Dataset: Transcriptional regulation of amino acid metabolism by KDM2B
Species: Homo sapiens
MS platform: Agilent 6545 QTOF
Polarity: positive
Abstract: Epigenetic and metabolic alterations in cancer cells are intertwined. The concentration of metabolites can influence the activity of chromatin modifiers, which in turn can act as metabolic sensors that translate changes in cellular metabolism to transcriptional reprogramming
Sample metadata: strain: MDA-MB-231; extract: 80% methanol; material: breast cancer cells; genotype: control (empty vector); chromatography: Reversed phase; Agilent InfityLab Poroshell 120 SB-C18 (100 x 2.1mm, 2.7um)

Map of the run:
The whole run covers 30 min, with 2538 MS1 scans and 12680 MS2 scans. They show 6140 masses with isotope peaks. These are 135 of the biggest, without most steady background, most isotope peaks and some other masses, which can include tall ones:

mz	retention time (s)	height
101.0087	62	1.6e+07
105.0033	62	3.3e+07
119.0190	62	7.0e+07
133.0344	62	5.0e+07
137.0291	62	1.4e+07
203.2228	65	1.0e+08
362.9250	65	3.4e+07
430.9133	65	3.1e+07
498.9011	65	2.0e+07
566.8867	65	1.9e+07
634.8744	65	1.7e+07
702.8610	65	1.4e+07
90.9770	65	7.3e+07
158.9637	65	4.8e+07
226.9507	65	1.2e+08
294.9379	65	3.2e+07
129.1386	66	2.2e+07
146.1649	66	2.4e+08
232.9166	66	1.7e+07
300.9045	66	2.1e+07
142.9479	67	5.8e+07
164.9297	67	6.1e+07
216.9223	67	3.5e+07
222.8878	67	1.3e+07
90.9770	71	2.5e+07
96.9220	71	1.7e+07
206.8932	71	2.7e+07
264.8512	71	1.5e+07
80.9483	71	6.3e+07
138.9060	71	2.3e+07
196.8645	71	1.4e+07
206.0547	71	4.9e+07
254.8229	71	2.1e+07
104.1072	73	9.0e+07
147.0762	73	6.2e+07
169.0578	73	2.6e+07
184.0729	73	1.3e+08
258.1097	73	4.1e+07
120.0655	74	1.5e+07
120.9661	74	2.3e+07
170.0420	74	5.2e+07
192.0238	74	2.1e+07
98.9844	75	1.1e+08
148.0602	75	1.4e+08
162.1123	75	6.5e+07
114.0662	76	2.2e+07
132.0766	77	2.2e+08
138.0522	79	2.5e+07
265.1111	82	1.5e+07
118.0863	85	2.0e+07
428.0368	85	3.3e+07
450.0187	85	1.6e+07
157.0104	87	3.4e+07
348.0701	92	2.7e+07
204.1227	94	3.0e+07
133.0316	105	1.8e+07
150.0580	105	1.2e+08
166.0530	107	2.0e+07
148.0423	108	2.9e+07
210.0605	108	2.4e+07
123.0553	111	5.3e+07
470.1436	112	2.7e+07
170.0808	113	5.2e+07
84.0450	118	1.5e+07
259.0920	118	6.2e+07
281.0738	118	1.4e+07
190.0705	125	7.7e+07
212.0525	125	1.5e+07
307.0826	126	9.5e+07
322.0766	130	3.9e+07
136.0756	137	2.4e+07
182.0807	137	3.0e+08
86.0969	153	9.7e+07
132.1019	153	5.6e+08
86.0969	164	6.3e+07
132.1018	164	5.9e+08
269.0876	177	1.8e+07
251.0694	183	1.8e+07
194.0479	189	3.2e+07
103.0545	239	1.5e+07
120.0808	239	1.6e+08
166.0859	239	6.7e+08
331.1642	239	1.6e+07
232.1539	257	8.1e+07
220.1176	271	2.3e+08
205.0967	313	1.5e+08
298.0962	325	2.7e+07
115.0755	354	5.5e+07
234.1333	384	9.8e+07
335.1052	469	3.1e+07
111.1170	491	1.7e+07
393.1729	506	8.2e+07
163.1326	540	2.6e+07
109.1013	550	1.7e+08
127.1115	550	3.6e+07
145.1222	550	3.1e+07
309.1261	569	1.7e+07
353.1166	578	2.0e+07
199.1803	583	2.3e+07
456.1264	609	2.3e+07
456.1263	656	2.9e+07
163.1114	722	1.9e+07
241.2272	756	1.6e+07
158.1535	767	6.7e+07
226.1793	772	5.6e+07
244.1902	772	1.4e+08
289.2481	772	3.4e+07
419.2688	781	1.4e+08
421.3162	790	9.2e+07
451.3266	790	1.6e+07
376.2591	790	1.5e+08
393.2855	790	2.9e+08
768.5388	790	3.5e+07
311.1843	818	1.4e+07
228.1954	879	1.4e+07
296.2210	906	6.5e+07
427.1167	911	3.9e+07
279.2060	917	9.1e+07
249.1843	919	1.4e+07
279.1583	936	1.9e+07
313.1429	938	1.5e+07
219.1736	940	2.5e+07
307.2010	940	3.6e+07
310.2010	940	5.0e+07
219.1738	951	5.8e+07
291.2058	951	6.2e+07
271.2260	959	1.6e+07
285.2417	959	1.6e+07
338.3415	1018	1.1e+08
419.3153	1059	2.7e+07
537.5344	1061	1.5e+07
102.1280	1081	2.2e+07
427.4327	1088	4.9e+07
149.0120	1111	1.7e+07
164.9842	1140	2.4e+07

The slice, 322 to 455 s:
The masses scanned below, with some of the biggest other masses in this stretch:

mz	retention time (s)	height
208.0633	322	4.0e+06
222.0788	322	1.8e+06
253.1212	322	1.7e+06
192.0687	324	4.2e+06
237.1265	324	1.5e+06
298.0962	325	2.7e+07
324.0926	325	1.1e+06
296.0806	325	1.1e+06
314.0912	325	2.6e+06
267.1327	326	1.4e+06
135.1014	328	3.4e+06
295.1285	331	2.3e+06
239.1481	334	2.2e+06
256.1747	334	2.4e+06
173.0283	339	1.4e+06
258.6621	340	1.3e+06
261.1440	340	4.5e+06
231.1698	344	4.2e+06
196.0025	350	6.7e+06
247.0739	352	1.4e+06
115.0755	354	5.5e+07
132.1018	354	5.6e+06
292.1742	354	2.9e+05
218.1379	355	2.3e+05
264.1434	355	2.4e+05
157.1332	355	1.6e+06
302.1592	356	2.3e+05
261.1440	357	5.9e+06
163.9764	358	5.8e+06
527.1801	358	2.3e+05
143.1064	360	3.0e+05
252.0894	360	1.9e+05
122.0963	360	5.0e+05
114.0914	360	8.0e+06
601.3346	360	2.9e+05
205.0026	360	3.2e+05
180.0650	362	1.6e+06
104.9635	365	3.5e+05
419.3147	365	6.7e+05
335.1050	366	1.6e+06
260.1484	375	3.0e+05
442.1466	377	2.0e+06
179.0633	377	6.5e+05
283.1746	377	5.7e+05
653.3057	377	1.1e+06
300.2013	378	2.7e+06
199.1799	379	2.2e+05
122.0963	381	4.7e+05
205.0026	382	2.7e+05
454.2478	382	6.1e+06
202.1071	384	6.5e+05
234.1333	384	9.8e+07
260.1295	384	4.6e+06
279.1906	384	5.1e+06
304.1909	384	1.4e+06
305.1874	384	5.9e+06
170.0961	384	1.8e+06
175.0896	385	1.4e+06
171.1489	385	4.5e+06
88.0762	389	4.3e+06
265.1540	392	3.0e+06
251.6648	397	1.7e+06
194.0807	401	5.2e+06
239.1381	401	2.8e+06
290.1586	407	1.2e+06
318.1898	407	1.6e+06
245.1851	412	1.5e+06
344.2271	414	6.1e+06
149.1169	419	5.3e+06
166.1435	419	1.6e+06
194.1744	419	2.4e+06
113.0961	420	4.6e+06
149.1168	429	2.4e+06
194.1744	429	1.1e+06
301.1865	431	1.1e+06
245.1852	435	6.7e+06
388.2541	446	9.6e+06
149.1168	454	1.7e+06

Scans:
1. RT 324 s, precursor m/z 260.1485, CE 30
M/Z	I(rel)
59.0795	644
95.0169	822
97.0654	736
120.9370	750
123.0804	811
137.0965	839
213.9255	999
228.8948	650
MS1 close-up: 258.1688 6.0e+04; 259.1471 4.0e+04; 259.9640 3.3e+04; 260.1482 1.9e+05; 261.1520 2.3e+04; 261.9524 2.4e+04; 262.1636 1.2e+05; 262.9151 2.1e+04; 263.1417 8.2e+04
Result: Best ion formula, uncertain: C12H22NO5+. Much of the strong signal is not assigned to this ion.

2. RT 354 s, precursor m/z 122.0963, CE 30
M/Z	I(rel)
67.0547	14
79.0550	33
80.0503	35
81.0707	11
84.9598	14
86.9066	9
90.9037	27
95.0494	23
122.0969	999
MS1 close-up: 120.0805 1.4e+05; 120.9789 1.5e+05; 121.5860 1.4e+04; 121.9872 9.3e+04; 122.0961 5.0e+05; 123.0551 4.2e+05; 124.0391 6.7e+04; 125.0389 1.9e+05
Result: Ion formula C8H12N+; adduct and structure open.
Fragment ions: 67.0547 C5H7+ (loss of C3H5N); 79.0550 C6H7+ (loss of C2H5N); 80.0503 C5H6N+ (loss of C3H6); 81.0707 C6H9+ (loss of C2H3N); 122.0969 precursor

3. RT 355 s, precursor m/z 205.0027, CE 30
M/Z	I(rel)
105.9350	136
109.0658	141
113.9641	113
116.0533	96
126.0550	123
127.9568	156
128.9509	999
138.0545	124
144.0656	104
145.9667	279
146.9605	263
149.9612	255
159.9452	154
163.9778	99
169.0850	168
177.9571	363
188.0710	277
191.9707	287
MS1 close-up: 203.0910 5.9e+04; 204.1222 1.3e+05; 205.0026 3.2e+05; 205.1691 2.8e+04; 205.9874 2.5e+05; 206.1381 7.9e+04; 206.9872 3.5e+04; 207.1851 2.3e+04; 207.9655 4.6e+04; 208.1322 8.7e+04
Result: Reads as inorganic or metal-containing ion.

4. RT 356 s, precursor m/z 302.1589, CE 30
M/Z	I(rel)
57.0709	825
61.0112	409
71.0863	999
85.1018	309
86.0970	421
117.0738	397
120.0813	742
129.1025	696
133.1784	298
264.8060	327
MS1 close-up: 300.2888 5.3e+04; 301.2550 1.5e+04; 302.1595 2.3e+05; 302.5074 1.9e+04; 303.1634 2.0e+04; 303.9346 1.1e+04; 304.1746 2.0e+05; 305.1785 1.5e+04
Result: Best ion formula, uncertain: C14H24NO6+.
Fragment ions: 57.0709 C4H9+; 71.0863 C5H11+; 85.1018 C6H13+; 86.0970 C5H12N+; 120.0813 C8H10N+ (loss of C6H14O6)

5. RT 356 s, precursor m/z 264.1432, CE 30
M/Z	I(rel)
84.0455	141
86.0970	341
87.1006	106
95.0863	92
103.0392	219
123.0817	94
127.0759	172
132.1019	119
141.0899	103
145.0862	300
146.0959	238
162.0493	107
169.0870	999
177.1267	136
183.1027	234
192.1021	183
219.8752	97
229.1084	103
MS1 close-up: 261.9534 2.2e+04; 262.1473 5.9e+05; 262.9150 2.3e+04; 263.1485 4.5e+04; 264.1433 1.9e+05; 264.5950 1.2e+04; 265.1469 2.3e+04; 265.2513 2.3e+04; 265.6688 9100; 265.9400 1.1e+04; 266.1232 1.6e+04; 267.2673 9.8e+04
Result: Best ion formula, uncertain: C11H22NO6+.
Fragment ions: 95.0863 C7H11+ (loss of C4H11NO6); 103.0392 C4H7O3+ (loss of C7H15NO3); 123.0817 C8H11O+; 127.0759 C7H11O2+ (loss of C4H11NO4); 145.0862 C7H13O3+ (loss of C4H9NO3); 169.0870 C9H13O3+; 183.1027 C10H15O3+; 192.1021 C11H14NO2+; 229.1084 C11H17O5+ (loss of H2O + NH3)

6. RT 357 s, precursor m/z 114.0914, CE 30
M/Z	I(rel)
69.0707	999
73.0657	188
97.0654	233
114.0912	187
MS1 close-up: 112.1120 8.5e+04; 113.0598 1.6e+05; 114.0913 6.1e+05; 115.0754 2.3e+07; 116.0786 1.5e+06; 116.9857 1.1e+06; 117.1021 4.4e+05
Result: Ion formula C6H12NO+; adduct and structure open.
Fragment ions: 69.0707 C5H9+ (loss of CH3NO); 73.0657 C4H9O+ (loss of C2H3N); 97.0654 C6H9O+ (loss of NH3); 114.0912 precursor

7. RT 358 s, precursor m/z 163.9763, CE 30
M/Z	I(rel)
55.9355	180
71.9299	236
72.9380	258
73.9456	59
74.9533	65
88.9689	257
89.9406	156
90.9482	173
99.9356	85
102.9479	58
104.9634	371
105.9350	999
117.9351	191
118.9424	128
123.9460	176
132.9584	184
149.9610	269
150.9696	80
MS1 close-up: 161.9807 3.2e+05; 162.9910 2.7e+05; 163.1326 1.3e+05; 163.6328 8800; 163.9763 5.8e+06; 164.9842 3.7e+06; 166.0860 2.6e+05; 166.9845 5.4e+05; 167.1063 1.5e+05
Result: Reads as inorganic or metal-containing ion.

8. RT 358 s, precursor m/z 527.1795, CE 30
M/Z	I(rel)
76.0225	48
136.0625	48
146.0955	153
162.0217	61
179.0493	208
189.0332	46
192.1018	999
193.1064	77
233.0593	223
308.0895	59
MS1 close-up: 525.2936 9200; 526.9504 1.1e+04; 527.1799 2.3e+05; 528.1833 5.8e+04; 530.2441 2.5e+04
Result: Ion C22H31N4O9S+, likely [M+H]+ of C22H30N4O9S; structure open.
Possible structures for C22H30N4O9S [M+H]+ (probability): CC(NC(Cc1ccccc1)C(=O)O)C(=O)NC(CCC(=O)NC(CS)C(=O)NCC(=O)O)C(=O)O (in silico): 0.16; something else: 0.84
Fragment ions: 76.0225 C2H6NS+; 192.1018 C11H14NO2+; 233.0593 C8H13N2O4S+; 308.0895 C13H14N3O6+

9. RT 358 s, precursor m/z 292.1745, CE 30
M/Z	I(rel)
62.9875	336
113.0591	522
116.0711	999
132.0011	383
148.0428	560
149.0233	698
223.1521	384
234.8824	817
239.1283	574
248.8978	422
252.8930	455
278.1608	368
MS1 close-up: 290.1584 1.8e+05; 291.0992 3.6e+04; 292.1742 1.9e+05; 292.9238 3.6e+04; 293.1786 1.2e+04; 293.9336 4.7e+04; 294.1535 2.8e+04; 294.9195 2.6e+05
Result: Best ion formula, uncertain: C13H26NO6+. This scan alone may not settle the call.

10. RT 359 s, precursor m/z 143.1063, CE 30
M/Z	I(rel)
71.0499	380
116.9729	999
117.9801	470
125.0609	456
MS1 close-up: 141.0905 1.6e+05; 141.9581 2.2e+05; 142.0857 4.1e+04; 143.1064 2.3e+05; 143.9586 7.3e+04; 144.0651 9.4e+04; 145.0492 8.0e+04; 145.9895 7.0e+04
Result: Ion formula C8H15O2+; adduct and structure open. Much of the strong signal is not assigned to this ion.

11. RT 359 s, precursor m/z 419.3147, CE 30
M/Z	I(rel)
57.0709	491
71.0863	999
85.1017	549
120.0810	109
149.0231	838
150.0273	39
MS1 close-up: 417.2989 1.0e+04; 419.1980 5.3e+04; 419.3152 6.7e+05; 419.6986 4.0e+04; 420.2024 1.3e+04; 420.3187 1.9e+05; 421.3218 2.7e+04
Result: By mass alone: 120.0810 C8H10N+, 85.1017 C6H13+.

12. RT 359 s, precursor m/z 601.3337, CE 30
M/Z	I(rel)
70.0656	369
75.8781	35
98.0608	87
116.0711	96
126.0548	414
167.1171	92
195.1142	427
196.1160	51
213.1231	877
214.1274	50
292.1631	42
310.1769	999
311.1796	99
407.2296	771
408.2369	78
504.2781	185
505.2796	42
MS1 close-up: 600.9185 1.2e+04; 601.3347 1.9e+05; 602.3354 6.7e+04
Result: [M+H]+ of C30H44N6O7; probably O=C(O)C1CCCN1C(=O)C1CCCN1C(=O)C1CCCN1C(=O)C1CCCN1C(=O)C1CCCN1C(=O)C1CCCN1 or a near isomer.
Fragment ions: 70.0656 C4H8N+; 98.0608 C5H8NO+; 116.0711 C5H10NO2+; 126.0548 C6H8NO2+; 195.1142 C10H15N2O2+; 292.1631 C10H22N5O5+; 310.1769 C15H24N3O4+; 407.2296 C20H31N4O5+ (loss of C10H14N2O2)

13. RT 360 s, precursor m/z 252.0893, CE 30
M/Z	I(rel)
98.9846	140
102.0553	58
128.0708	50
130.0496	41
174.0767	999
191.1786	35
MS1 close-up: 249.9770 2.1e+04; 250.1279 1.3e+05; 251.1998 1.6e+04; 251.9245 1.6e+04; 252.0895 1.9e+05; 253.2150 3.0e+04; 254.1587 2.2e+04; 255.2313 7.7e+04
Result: Tentative formulas, best first: C9H18NO5S+ 0.69. Top candidate: [M+H]+ of C9H17NO5S. Assuming C9H18NO5S+: peaks explained: 174.0767 C7H12NO4+, 130.0496 C5H8NO3+, 128.0708 C6H10NO2+, 102.0553 C4H8NO2+.

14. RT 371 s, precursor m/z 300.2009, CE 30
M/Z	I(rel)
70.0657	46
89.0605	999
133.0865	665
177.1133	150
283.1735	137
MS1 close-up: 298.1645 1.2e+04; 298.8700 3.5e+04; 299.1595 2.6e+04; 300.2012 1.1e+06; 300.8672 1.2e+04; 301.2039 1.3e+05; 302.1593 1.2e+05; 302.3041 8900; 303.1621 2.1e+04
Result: Best structure, with high confidence: Hexaethylene glycol, OCCOCCOCCOCCOCCOCCO (C12H26O7, [M+NH4]+). Class: Organooxygen compounds.
Possible structures for C12H26O7 [M+NH4]+ (probability): Hexaethylene glycol, OCCOCCOCCOCCOCCOCCO: 0.94; something else: 0.06
Fragment ions: 89.0605 C4H9O2+; 133.0865 C6H13O3+

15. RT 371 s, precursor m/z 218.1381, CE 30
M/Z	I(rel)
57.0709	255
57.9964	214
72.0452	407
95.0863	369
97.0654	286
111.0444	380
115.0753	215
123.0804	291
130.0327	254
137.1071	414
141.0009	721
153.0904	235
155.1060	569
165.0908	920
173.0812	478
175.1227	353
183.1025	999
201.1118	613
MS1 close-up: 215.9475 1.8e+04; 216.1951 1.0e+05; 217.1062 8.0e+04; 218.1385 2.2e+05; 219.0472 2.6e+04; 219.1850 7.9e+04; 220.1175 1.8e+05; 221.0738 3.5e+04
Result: Ion formula C10H20NO4+; adduct and structure open.
Fragment ions: 57.0709 C4H9+ (loss of C6H11NO4); 95.0863 C7H11+ (loss of C3H9NO4); 97.0654 C6H9O+ (loss of C4H11NO3); 111.0444 C6H7O2+; 115.0753 C6H11O2+ (loss of C4H9NO2); 123.0804 C8H11O+; 165.0908 C10H13O2+ (loss of 2 H2O + NH3); 173.0812 C8H13O4+ (loss of C2H7N); 183.1025 C10H15O3+ (loss of H2O + NH3); 201.1118 C10H17O4+ (loss of NH3)

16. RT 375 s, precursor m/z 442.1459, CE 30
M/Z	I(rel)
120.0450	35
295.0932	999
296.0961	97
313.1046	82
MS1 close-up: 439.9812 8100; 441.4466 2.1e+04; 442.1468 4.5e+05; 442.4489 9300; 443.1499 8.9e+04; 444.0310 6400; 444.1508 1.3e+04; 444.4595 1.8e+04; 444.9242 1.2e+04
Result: [M+H]+ of folic acid (C19H19N7O6); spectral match. Nc1nc(=O)c2nc(CNc3ccc(C(=O)NC(CCC(=O)O)C(=O)O)cc3)cnc2[nH]1. Class: Organic acids and derivatives > Carboxylic acids and derivatives.
Fragment ions: 120.0450 C7H6NO+; 295.0932 C13H15N2O6+ (loss of C6H5N5); 313.1046 C14H13N6O3+ (loss of C5H7NO3)

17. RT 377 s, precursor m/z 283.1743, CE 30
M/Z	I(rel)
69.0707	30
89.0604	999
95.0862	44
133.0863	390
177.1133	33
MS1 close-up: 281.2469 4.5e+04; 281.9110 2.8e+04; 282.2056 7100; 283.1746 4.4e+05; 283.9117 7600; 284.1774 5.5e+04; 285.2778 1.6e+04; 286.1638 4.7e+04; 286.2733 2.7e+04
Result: Elutes with scan 14, and together they fit one molecule, C12H26O7, as [M+NH4]+ there and [M+H]+ here. C12H26O7, seen as [M+H]+. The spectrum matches Hexaethylene glycol, OCCOCCOCCOCCOCCOCCO (MSI level 2). (Organooxygen compounds).
Fragment ions: 89.0604 C4H9O2+ (loss of C8H18O5); 133.0863 C6H13O3+ (loss of C6H14O4); 177.1133 C8H17O4+ (loss of C4H10O3)

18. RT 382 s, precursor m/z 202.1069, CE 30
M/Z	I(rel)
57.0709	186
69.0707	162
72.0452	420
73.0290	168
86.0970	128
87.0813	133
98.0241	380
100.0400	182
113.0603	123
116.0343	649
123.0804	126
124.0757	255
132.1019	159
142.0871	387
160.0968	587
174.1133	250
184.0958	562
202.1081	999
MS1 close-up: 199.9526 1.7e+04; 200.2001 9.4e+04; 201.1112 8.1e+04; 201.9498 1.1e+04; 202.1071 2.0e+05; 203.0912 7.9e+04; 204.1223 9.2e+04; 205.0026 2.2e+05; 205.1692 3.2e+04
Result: Ion formula C9H16NO4+; adduct and structure open. Class: Organooxygen compounds. May be an in-source fragment.
Fragment ions: 57.0709 C4H9+ (loss of C5H7NO4); 69.0707 C5H9+ (loss of C4H7NO4); 72.0452 C3H6NO+ (loss of C6H10O3); 73.0290 C3H5O2+ (loss of C6H11NO2); 86.0970 C5H12N+ (loss of C4H4O4); 87.0813 C5H11O+ (loss of C4H5NO3); 98.0241 C4H4NO2+ (loss of C5H12O2); 100.0400 C4H6NO2+ (loss of C5H10O2); 113.0603 C6H9O2+ (loss of C3H7NO2); 116.0343 C4H6NO3+ (loss of C5H10O); 123.0804 C8H11O+ (loss of CH5NO3); 124.0757 C7H10NO+ (loss of C2H6O3); 132.1019 C6H14NO2+ (loss of C3H2O2); 142.0871 C7H12NO2+ (loss of C2H4O2); 160.0968 C7H14NO3+ (loss of C2H2O); 174.1133 C8H16NO3+ (loss of CO); 202.1081 precursor

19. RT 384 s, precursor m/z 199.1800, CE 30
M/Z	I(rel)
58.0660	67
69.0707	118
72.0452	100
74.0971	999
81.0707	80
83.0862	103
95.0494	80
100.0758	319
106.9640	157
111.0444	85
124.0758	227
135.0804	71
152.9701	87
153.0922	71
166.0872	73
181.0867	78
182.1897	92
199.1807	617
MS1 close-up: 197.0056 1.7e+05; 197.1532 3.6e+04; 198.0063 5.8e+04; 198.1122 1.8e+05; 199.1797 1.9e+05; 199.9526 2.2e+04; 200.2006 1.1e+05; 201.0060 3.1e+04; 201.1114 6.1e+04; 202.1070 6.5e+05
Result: Best ion formula, uncertain: C11H23N2O+.
Fragment ions: 58.0660 C3H8N+ (loss of C8H15NO); 69.0707 C5H9+ (loss of C6H14N2O); 72.0452 C3H6NO+ (loss of C8H17N); 74.0971 C4H12N+ (loss of C7H11NO); 81.0707 C6H9+ (loss of C5H14N2O); 83.0862 C6H11+ (loss of C5H12N2O); 95.0494 C6H7O+; 100.0758 C5H10NO+ (loss of C6H13N); 199.1807 precursor

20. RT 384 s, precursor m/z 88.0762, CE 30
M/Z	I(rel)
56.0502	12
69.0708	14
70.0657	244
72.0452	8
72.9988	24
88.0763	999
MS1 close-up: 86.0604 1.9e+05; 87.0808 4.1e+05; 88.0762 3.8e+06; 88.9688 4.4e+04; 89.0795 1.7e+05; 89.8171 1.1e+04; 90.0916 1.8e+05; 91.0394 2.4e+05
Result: Ion formula C4H10NO+; adduct and structure open.
Possible structures (probability): Diethanolamine, OCCNCCO as [M+H-H2O]+: 0.28; 1,2-dimethylaziridin-2-ol, CN1CC1(C)O as [M+H]+: 0.05; 2-(1-Aziridinyl)ethanol, OCCN1CC1 as [M+H]+: 0.04; something else: 0.63
Fragment ions: 56.0502 C3H6N+ (loss of CH4O); 70.0657 C4H8N+ (loss of H2O); 88.0763 precursor

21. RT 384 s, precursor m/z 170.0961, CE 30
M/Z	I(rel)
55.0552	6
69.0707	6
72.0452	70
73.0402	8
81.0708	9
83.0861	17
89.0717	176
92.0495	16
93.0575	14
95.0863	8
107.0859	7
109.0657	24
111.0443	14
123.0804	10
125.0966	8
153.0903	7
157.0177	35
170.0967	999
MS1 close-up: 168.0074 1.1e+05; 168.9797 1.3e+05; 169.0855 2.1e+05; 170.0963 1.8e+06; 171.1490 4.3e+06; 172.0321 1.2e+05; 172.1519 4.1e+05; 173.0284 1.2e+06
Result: Ion formula C12H12N+; adduct and structure open.

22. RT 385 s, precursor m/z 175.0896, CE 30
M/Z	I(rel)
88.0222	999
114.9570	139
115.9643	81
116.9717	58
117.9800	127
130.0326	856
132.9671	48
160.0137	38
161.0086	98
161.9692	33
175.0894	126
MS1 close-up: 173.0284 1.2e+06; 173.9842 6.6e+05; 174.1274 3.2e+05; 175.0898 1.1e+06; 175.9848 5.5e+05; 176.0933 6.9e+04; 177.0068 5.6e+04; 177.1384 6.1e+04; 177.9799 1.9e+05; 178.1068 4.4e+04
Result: Ion C7H15N2OS+, likely [M+H]+ of C7H14N2OS; structure open.
Possible structures for C7H14N2OS [M+H]+ (probability): N,N-dimethylmorpholine-4-carbothioamide, CN(C)C(=S)N1CCOCC1: 0.37; something else: 0.63
Fragment ions: 88.0222 C3H6NS+ (loss of C4H9NO); 130.0326 C5H8NOS+ (loss of C2H7N); 175.0894 precursor

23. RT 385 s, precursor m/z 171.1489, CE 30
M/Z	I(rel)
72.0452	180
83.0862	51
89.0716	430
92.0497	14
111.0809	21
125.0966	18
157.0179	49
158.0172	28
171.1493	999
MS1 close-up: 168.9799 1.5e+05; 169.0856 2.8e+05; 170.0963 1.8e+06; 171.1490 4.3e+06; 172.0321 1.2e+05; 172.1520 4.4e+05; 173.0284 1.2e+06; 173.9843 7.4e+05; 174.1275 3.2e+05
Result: Tentatively 3-Cyclohexyl-1,1-dimethylurea, CN(C)C(=O)NC1CCCCC1 (C9H18N2O, [M+H]+).
Possible structures for C9H18N2O [M+H]+ (probability): 3-Cyclohexyl-1,1-dimethylurea, CN(C)C(=O)NC1CCCCC1: 0.64; something else: 0.36
Fragment ions: 72.0452 C3H6NO+ (loss of C6H13N); 83.0862 C6H11+ (loss of C3H8N2O); 89.0716 C3H9N2O+ (loss of C6H10); 111.0809 C7H11O+ (loss of C2H8N2); 125.0966 C8H13O+ (loss of CH6N2); 171.1493 precursor

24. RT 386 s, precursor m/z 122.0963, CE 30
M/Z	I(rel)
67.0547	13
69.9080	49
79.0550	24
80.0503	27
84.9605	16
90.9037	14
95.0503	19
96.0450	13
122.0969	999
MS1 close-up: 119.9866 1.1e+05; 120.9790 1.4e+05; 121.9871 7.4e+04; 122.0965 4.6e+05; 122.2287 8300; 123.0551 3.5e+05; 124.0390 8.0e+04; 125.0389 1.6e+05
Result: Ion formula C8H12N+; adduct and structure open. This scan alone may not settle the call.

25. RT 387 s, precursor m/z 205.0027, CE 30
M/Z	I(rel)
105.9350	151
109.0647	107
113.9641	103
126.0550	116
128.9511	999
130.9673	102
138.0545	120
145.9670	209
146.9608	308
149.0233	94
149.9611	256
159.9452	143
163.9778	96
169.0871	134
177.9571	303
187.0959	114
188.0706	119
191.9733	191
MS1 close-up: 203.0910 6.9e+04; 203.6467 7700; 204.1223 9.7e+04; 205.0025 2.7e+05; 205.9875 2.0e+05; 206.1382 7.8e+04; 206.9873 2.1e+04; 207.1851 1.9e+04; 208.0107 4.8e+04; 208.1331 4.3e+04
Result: Reads as inorganic or metal-containing ion.

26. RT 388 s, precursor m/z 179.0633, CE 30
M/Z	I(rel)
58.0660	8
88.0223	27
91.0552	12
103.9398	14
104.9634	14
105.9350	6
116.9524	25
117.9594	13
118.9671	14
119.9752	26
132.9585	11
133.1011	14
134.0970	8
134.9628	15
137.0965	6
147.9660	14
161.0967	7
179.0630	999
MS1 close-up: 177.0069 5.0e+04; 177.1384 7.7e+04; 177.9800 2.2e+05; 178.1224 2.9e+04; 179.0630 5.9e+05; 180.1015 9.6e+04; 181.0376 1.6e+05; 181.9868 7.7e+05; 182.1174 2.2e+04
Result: Reads as inorganic or metal-containing ion. This scan alone may not settle the call.

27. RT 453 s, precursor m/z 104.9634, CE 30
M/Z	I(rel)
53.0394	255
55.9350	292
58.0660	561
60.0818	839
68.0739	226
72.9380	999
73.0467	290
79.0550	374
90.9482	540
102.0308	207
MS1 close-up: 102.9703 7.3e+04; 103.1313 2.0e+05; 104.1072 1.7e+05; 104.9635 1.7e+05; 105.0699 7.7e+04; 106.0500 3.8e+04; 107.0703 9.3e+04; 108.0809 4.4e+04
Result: Probably not a sample metabolite as such: iron adduct ion, FeCH5O2+.

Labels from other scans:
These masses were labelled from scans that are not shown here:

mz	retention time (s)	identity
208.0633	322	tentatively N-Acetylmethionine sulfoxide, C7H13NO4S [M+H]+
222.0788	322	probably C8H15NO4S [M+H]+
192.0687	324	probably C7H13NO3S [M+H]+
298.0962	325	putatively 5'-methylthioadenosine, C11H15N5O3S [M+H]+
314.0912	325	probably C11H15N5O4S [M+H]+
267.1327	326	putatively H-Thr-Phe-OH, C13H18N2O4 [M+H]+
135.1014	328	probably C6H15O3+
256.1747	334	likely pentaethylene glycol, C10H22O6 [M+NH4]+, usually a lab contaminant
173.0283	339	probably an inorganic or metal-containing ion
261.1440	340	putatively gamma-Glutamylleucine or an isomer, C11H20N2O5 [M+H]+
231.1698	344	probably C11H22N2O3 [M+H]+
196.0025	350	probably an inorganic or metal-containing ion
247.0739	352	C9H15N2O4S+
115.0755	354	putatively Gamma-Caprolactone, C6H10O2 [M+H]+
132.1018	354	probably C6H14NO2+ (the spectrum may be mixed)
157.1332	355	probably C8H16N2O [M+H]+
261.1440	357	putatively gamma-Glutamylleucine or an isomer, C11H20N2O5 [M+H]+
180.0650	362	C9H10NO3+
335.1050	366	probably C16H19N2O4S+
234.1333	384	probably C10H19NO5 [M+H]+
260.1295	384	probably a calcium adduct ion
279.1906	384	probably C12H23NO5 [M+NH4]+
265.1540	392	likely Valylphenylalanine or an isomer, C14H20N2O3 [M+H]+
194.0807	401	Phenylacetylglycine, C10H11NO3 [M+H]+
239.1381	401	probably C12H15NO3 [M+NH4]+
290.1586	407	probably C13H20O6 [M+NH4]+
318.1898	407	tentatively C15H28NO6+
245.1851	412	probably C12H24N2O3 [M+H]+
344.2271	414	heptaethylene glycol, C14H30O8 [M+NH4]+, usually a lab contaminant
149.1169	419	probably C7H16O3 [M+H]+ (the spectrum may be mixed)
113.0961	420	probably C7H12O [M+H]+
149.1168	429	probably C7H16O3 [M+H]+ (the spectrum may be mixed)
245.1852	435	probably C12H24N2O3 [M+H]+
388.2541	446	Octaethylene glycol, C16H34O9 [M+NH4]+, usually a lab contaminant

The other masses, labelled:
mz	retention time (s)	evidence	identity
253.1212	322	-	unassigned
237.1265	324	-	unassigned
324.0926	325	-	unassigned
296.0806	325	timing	probably [M+H-H2O]+ of the molecule that gives 314.0912 (C11H15N5O4S)
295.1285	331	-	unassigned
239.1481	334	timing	probably [M+H]+ of the molecule that gives 256.1747 (likely pentaethylene glycol), usually a lab contaminant
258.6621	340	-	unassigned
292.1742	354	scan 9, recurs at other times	tentatively C13H26NO6+ (perhaps background, or a peak's tail)
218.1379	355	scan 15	C10H20NO4+
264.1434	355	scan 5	tentatively C11H22NO6+
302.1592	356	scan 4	tentatively C14H24NO6+
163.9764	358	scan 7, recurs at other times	probably an inorganic or metal-containing ion (perhaps background, or a peak's tail)
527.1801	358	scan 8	probably C22H30N4O9S [M+H]+
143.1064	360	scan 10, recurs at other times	probably C8H15O2+ (the spectrum may be mixed) (perhaps background, or a peak's tail)
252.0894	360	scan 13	unassigned
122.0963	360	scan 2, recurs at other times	C8H12N+ (perhaps background, or a peak's tail)
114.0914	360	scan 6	C6H12NO+
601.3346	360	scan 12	likely O=C(O)C1CCCN1C(=O)C1CCCN1C(=O)C1CCCN1C(=O)C1CCCN1C(=O)C1CCCN1C(=O)C1CCCN1 or an isomer, C30H44N6O7 [M+H]+, usually a lab contaminant
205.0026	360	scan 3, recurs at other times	probably an inorganic or metal-containing ion (perhaps background, or a peak's tail)
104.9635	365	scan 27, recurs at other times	probably an iron adduct ion (perhaps background, or a peak's tail)
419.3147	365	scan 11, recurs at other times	unassigned (perhaps background, or a peak's tail)
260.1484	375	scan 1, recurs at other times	tentatively C12H22NO5+ (the spectrum may be mixed) (perhaps background, or a peak's tail)
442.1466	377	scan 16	putatively folic acid, C19H19N7O6 [M+H]+
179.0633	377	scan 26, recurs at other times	probably an inorganic or metal-containing ion (perhaps background, or a peak's tail)
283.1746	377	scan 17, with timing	probably [M+H]+ of the molecule that gives 300.2013 (Hexaethylene glycol), usually a lab contaminant
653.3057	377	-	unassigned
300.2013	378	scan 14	Hexaethylene glycol, C12H26O7 [M+NH4]+, usually a lab contaminant
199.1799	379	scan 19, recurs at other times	tentatively C11H23N2O+ (perhaps background, or a peak's tail)
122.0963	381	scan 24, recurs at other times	probably C8H12N+ (perhaps background, or a peak's tail)
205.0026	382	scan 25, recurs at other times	probably an inorganic or metal-containing ion (perhaps background, or a peak's tail)
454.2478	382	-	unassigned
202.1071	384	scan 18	C9H16NO4+
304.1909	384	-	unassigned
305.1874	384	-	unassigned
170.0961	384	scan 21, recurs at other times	probably C12H12N+ (perhaps background, or a peak's tail)
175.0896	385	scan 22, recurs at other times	probably C7H14N2OS [M+H]+ (perhaps background, or a peak's tail)
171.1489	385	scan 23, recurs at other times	tentatively 3-Cyclohexyl-1,1-dimethylurea, C9H18N2O [M+H]+ (perhaps background, or a peak's tail)
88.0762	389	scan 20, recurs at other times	C4H10NO+ (perhaps background, or a peak's tail)
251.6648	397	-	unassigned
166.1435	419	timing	probably [M+NH4]+ of the molecule that gives 149.1169 (C7H16O3)
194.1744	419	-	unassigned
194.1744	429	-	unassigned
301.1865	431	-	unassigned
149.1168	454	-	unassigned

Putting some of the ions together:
- At 325 s, 2 masses probably come from one molecule, C11H15N5O4S: 314.0912 [M+H]+ and 296.0806 [M+H-H2O]+.
- At 334 s, 2 masses probably come from one molecule, likely pentaethylene glycol (C10H22O6), usually a lab contaminant: 256.1747 [M+NH4]+ and 239.1481 [M+H]+.
- At 378 s, 2 masses probably come from one molecule, Hexaethylene glycol (C12H26O7), usually a lab contaminant: 300.2013 [M+NH4]+ and 283.1746 [M+H]+.
- At 419 s, 2 masses probably come from one molecule, C7H16O3: 149.1169 [M+H]+ and 166.1435 [M+NH4]+.